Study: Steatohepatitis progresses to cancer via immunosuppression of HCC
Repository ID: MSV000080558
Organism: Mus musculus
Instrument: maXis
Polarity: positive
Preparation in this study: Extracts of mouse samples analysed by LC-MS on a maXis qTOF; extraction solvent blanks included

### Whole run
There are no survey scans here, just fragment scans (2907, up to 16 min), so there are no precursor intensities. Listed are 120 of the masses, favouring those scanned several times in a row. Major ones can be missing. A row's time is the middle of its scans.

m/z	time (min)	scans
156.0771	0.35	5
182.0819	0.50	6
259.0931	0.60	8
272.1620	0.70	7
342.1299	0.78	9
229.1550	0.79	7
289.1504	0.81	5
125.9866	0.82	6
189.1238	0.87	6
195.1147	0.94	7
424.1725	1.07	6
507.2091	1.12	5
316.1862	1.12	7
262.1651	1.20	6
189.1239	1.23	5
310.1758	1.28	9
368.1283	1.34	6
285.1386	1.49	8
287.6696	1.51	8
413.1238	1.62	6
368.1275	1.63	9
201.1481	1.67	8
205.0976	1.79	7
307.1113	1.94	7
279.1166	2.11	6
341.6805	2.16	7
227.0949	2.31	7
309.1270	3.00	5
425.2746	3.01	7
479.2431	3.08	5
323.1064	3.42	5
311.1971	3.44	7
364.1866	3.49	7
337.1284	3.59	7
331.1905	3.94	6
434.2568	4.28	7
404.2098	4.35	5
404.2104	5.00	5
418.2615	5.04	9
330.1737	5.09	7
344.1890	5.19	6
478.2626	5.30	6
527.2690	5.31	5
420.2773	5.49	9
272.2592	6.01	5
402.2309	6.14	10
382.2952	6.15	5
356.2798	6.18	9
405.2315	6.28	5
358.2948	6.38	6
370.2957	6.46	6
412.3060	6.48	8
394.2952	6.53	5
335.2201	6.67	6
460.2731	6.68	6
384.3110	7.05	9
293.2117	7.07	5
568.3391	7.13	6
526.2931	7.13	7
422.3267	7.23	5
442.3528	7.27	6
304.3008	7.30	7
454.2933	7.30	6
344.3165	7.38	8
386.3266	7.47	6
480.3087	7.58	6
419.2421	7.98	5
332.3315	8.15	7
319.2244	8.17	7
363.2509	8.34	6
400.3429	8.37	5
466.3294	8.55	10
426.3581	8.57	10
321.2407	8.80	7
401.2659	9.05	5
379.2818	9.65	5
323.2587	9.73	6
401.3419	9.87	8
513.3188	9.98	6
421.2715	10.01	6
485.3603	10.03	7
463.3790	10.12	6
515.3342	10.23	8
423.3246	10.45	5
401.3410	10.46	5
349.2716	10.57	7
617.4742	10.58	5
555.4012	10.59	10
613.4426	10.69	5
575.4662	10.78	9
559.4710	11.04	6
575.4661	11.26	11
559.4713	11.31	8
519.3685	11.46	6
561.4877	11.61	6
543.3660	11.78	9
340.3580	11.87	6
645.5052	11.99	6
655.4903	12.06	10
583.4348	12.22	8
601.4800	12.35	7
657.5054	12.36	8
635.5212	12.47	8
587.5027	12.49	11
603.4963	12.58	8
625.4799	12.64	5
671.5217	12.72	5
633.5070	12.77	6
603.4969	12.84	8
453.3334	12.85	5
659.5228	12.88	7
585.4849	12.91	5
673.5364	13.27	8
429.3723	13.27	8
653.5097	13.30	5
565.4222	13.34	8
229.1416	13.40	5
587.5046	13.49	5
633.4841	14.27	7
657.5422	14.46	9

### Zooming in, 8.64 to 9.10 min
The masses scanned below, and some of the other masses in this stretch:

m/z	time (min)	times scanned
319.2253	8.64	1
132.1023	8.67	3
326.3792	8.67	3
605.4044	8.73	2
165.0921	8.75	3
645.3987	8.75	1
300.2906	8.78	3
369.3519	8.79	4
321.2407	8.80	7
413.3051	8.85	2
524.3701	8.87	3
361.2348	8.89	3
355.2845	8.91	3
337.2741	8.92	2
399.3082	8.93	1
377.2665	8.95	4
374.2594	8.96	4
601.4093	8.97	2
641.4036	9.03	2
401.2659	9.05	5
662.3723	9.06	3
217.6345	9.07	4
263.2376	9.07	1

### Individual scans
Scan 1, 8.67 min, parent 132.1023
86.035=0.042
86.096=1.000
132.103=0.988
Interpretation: C6H14NO2+; most likely C6H13NO2 as [M+H]+. No structure assigned. Class: Carboxylic acids and derivatives.
Peak assignments: 132.103 C6H14NO2+ precursor; 86.096 C5H12N+
Possible structures for C6H13NO2 [M+H]+ (probability): 34% Isoleucine, CCC(C)C(N)C(=O)O; 5% Leucine, CC(C)CC(N)C(=O)O; 61% none of these

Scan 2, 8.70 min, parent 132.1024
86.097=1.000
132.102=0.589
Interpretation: C6H14NO2+; most likely C6H13NO2 as [M+H]+. No structure assigned.
Peak assignments: 132.102 C6H14NO2+ precursor; 86.097 C5H12N+
Possible structures for C6H13NO2 [M+H]+ (probability): 30% Leucine, CC(C)CC(N)C(=O)O; 70% none of these

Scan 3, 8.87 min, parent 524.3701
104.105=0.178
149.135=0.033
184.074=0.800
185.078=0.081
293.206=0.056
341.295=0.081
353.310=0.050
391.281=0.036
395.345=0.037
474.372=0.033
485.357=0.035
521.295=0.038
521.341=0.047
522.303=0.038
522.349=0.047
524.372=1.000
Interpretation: Level 3: LPC 18:0 | C26H54NO7P | [M+H]+.
Peak assignments: 524.372 C26H55NO7P+ precursor; 485.357 C24H54O7P+; 391.281 C24H39O4+; 104.105 C5H14NO+

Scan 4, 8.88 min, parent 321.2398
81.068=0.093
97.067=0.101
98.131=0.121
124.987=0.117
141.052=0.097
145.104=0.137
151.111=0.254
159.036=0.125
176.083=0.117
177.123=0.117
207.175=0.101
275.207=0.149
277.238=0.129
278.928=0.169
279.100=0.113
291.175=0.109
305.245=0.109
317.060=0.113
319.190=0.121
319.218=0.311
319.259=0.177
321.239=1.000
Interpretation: Ion formula probably C20H33O3+. A better scan would help confirm this. Much of the strong signal is not assigned to this ion.

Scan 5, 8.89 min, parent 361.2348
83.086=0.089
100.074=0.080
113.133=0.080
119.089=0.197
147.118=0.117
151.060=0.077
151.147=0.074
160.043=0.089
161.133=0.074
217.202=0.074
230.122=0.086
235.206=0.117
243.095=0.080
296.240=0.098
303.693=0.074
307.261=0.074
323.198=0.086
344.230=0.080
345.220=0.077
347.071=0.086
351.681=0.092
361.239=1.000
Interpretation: Ion formula probably C22H33O4+. A better scan would help confirm this.

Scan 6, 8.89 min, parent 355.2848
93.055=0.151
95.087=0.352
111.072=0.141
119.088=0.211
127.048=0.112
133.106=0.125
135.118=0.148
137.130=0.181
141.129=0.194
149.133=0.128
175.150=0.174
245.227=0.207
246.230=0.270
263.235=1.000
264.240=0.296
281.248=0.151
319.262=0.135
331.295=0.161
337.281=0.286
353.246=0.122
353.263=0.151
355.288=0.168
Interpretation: Tentatively the lipid MG 18:2 (C21H38O4, [M+H]+). Much of the strong signal is not assigned to this ion.

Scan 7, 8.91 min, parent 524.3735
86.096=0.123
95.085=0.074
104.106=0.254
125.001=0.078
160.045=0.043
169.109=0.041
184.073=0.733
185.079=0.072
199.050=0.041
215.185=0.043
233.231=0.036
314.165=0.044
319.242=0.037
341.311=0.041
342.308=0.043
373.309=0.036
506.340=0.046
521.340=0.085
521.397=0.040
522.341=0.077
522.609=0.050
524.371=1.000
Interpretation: Fragments are those of a lysophosphatidylcholine. Mass fits LPC 18:0, C26H54NO7P, as [M+H]+.
Peak assignments: 524.371 C26H55NO7P+ precursor; 373.309 C25H41O2+; 319.242 C17H36O3P+; 199.050 C9H12O3P+; 184.073 C5H15NO4P+; 125.001 C2H6O4P+; 104.106 C5H14NO+; 95.085 C7H11+; 86.096 C5H12N+

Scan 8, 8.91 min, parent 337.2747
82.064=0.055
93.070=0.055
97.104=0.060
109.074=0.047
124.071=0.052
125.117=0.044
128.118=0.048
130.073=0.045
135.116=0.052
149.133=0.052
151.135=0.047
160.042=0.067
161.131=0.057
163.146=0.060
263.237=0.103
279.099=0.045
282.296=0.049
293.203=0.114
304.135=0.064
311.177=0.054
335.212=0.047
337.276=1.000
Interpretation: Composition C21H37O3+; not identified further. A better scan would help confirm this.

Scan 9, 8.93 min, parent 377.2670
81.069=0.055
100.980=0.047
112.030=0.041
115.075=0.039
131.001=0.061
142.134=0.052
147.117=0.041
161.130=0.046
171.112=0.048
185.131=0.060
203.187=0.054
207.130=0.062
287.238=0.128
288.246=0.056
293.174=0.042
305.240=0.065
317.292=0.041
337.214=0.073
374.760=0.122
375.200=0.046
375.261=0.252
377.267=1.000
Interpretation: Comes out with scan 6, and together they fit one molecule, C21H38O4, as [M+H]+ there and [M+Na]+ here. From this scan alone: Ion formula probably C23H37O4+. A better scan would help confirm this.

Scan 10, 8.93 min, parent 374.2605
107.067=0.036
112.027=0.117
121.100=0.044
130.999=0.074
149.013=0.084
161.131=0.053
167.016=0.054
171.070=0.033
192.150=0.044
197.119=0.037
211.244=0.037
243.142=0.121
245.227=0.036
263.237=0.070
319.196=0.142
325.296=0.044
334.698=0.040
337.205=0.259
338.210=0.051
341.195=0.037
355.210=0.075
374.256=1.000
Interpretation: Unassigned.

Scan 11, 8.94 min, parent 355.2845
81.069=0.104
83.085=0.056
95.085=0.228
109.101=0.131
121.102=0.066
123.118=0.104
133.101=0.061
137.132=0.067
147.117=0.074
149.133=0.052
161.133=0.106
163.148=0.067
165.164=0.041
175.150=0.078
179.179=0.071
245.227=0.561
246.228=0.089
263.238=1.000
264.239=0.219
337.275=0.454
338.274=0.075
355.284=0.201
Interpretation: [M+H]+ of MG 18:2, C21H38O4; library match, given at the level the spectrum supports.
Peak assignments: 355.284 C21H39O4+ precursor; 337.275 C21H37O3+; 263.238 C18H31O+; 245.227 C18H29+; 179.179 C13H23+; 165.164 C12H21+; 163.148 C12H19+; 161.133 C12H17+; 149.133 C11H17+; 147.117 C11H15+; 137.132 C10H17+; 133.101 C10H13+; 123.118 C9H15+; 121.102 C9H13+; 109.101 C8H13+; 95.085 C7H11+; 83.085 C6H11+; 81.069 C6H9+

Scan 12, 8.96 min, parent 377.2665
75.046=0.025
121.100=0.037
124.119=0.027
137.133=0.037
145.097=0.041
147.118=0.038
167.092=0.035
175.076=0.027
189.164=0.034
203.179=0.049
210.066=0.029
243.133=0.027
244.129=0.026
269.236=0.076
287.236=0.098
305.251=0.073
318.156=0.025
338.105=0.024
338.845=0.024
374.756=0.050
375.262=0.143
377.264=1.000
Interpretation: Comes out with scan 11, and the two masses fit one molecule, C21H38O4, as [M+H]+ there and [M+Na]+ here. From this scan alone: Small ions: 137.133 C10H17+.

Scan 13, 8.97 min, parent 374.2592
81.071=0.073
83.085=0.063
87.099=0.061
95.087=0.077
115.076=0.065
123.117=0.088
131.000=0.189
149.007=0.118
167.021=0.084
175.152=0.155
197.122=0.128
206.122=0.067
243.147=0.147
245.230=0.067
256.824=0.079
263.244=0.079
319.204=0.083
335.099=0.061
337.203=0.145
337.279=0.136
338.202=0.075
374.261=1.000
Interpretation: Small ions: 123.117 C9H15+, 83.085 C6H11+, 81.071 C6H9+.

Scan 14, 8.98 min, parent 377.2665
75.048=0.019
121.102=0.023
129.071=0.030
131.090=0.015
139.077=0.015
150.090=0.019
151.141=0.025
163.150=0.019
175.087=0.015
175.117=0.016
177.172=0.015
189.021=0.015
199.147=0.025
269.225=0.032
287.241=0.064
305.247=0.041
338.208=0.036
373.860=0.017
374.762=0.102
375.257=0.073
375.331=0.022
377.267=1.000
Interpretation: Elutes with scan 11, and the two masses fit one molecule, C21H38O4, as [M+H]+ there and [M+Na]+ here. Without that clue: Ion formula probably C23H37O4+. A better scan would help confirm this.

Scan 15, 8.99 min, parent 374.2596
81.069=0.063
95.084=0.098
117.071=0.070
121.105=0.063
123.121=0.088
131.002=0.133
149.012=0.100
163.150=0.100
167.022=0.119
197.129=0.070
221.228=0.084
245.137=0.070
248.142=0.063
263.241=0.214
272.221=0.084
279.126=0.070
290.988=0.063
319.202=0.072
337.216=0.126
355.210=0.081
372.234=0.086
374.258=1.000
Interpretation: Small ions: 163.150 C12H19+.

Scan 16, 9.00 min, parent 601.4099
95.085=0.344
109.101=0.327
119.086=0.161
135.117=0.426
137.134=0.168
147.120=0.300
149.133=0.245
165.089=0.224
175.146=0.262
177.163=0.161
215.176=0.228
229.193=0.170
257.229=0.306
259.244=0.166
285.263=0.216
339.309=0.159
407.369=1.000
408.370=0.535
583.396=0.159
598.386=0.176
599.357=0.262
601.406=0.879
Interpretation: Ion formula probably C36H57O7+.
Peak assignments: 601.406 C36H57O7+ precursor; 583.396 C36H55O6+; 407.369 C30H47+; 259.244 C19H31+; 229.193 C17H25+; 177.163 C13H21+; 165.089 C10H13O2+; 149.133 C11H17+; 137.134 C10H17+; 135.117 C10H15+; 119.086 C9H11+; 109.101 C8H13+; 95.085 C7H11+

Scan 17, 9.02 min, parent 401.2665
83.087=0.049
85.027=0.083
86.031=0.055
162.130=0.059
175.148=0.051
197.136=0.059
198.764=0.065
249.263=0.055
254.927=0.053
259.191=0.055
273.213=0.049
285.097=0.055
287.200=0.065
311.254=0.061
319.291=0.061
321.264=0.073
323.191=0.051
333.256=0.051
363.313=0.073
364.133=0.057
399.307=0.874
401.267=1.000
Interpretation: Ion formula probably C23H38NaO4+. A better scan would help confirm this.

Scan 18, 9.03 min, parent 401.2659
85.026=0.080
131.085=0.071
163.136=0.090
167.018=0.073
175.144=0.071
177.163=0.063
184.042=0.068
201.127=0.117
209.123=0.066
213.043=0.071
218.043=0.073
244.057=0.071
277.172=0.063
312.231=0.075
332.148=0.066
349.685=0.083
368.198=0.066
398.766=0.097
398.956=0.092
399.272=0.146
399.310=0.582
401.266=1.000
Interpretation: Ion formula probably C23H38NaO4+. A better scan would help confirm this.

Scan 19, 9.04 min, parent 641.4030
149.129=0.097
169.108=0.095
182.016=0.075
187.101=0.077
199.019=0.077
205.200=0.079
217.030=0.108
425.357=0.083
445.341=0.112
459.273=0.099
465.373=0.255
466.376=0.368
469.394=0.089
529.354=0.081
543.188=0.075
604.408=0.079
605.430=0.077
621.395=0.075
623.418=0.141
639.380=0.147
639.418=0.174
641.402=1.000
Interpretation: Ion formula probably C36H58NaO8+.

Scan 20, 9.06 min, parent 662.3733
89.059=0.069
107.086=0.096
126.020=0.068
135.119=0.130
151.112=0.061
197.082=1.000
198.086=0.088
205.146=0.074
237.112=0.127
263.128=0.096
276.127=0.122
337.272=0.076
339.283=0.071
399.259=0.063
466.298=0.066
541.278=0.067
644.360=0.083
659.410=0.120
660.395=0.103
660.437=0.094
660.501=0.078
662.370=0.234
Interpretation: Small ions: 107.086 C8H11+, 89.059 C4H9O2+.

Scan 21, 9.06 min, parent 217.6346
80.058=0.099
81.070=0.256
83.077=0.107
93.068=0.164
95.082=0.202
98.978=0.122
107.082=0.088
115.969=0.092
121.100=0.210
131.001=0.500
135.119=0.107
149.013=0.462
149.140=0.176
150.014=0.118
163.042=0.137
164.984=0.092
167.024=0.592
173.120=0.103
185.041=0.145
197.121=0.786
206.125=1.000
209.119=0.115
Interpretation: Not annotated.

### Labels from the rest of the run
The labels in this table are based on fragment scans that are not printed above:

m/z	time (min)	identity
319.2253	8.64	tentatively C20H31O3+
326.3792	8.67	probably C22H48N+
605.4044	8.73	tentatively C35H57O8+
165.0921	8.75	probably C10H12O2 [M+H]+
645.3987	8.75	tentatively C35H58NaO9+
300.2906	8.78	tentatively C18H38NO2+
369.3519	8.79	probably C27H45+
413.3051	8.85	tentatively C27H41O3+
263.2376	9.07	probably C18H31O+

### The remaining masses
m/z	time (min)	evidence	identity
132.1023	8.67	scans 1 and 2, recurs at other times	probably C6H13NO2 [M+H]+ (perhaps background, or a peak's tail)
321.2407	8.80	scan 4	tentatively C20H33O3+ (the spectrum may be mixed)
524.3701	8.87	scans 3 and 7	LPC 18:0, C26H54NO7P [M+H]+
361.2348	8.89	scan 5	tentatively C22H33O4+
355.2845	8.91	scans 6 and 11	putatively MG 18:2, C21H38O4 [M+H]+
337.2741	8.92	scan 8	probably C21H37O3+
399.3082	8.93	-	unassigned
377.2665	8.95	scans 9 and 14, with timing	tentatively C23H37O4+, though it may just be [M+Na]+ of the molecule that gives 355.2845 (putatively MG 18:2)
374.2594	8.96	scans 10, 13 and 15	unassigned
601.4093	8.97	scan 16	tentatively C36H57O7+
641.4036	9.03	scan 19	tentatively C36H58NaO8+
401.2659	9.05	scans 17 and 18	tentatively C23H38NaO4+
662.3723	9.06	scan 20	unassigned
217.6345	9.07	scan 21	unassigned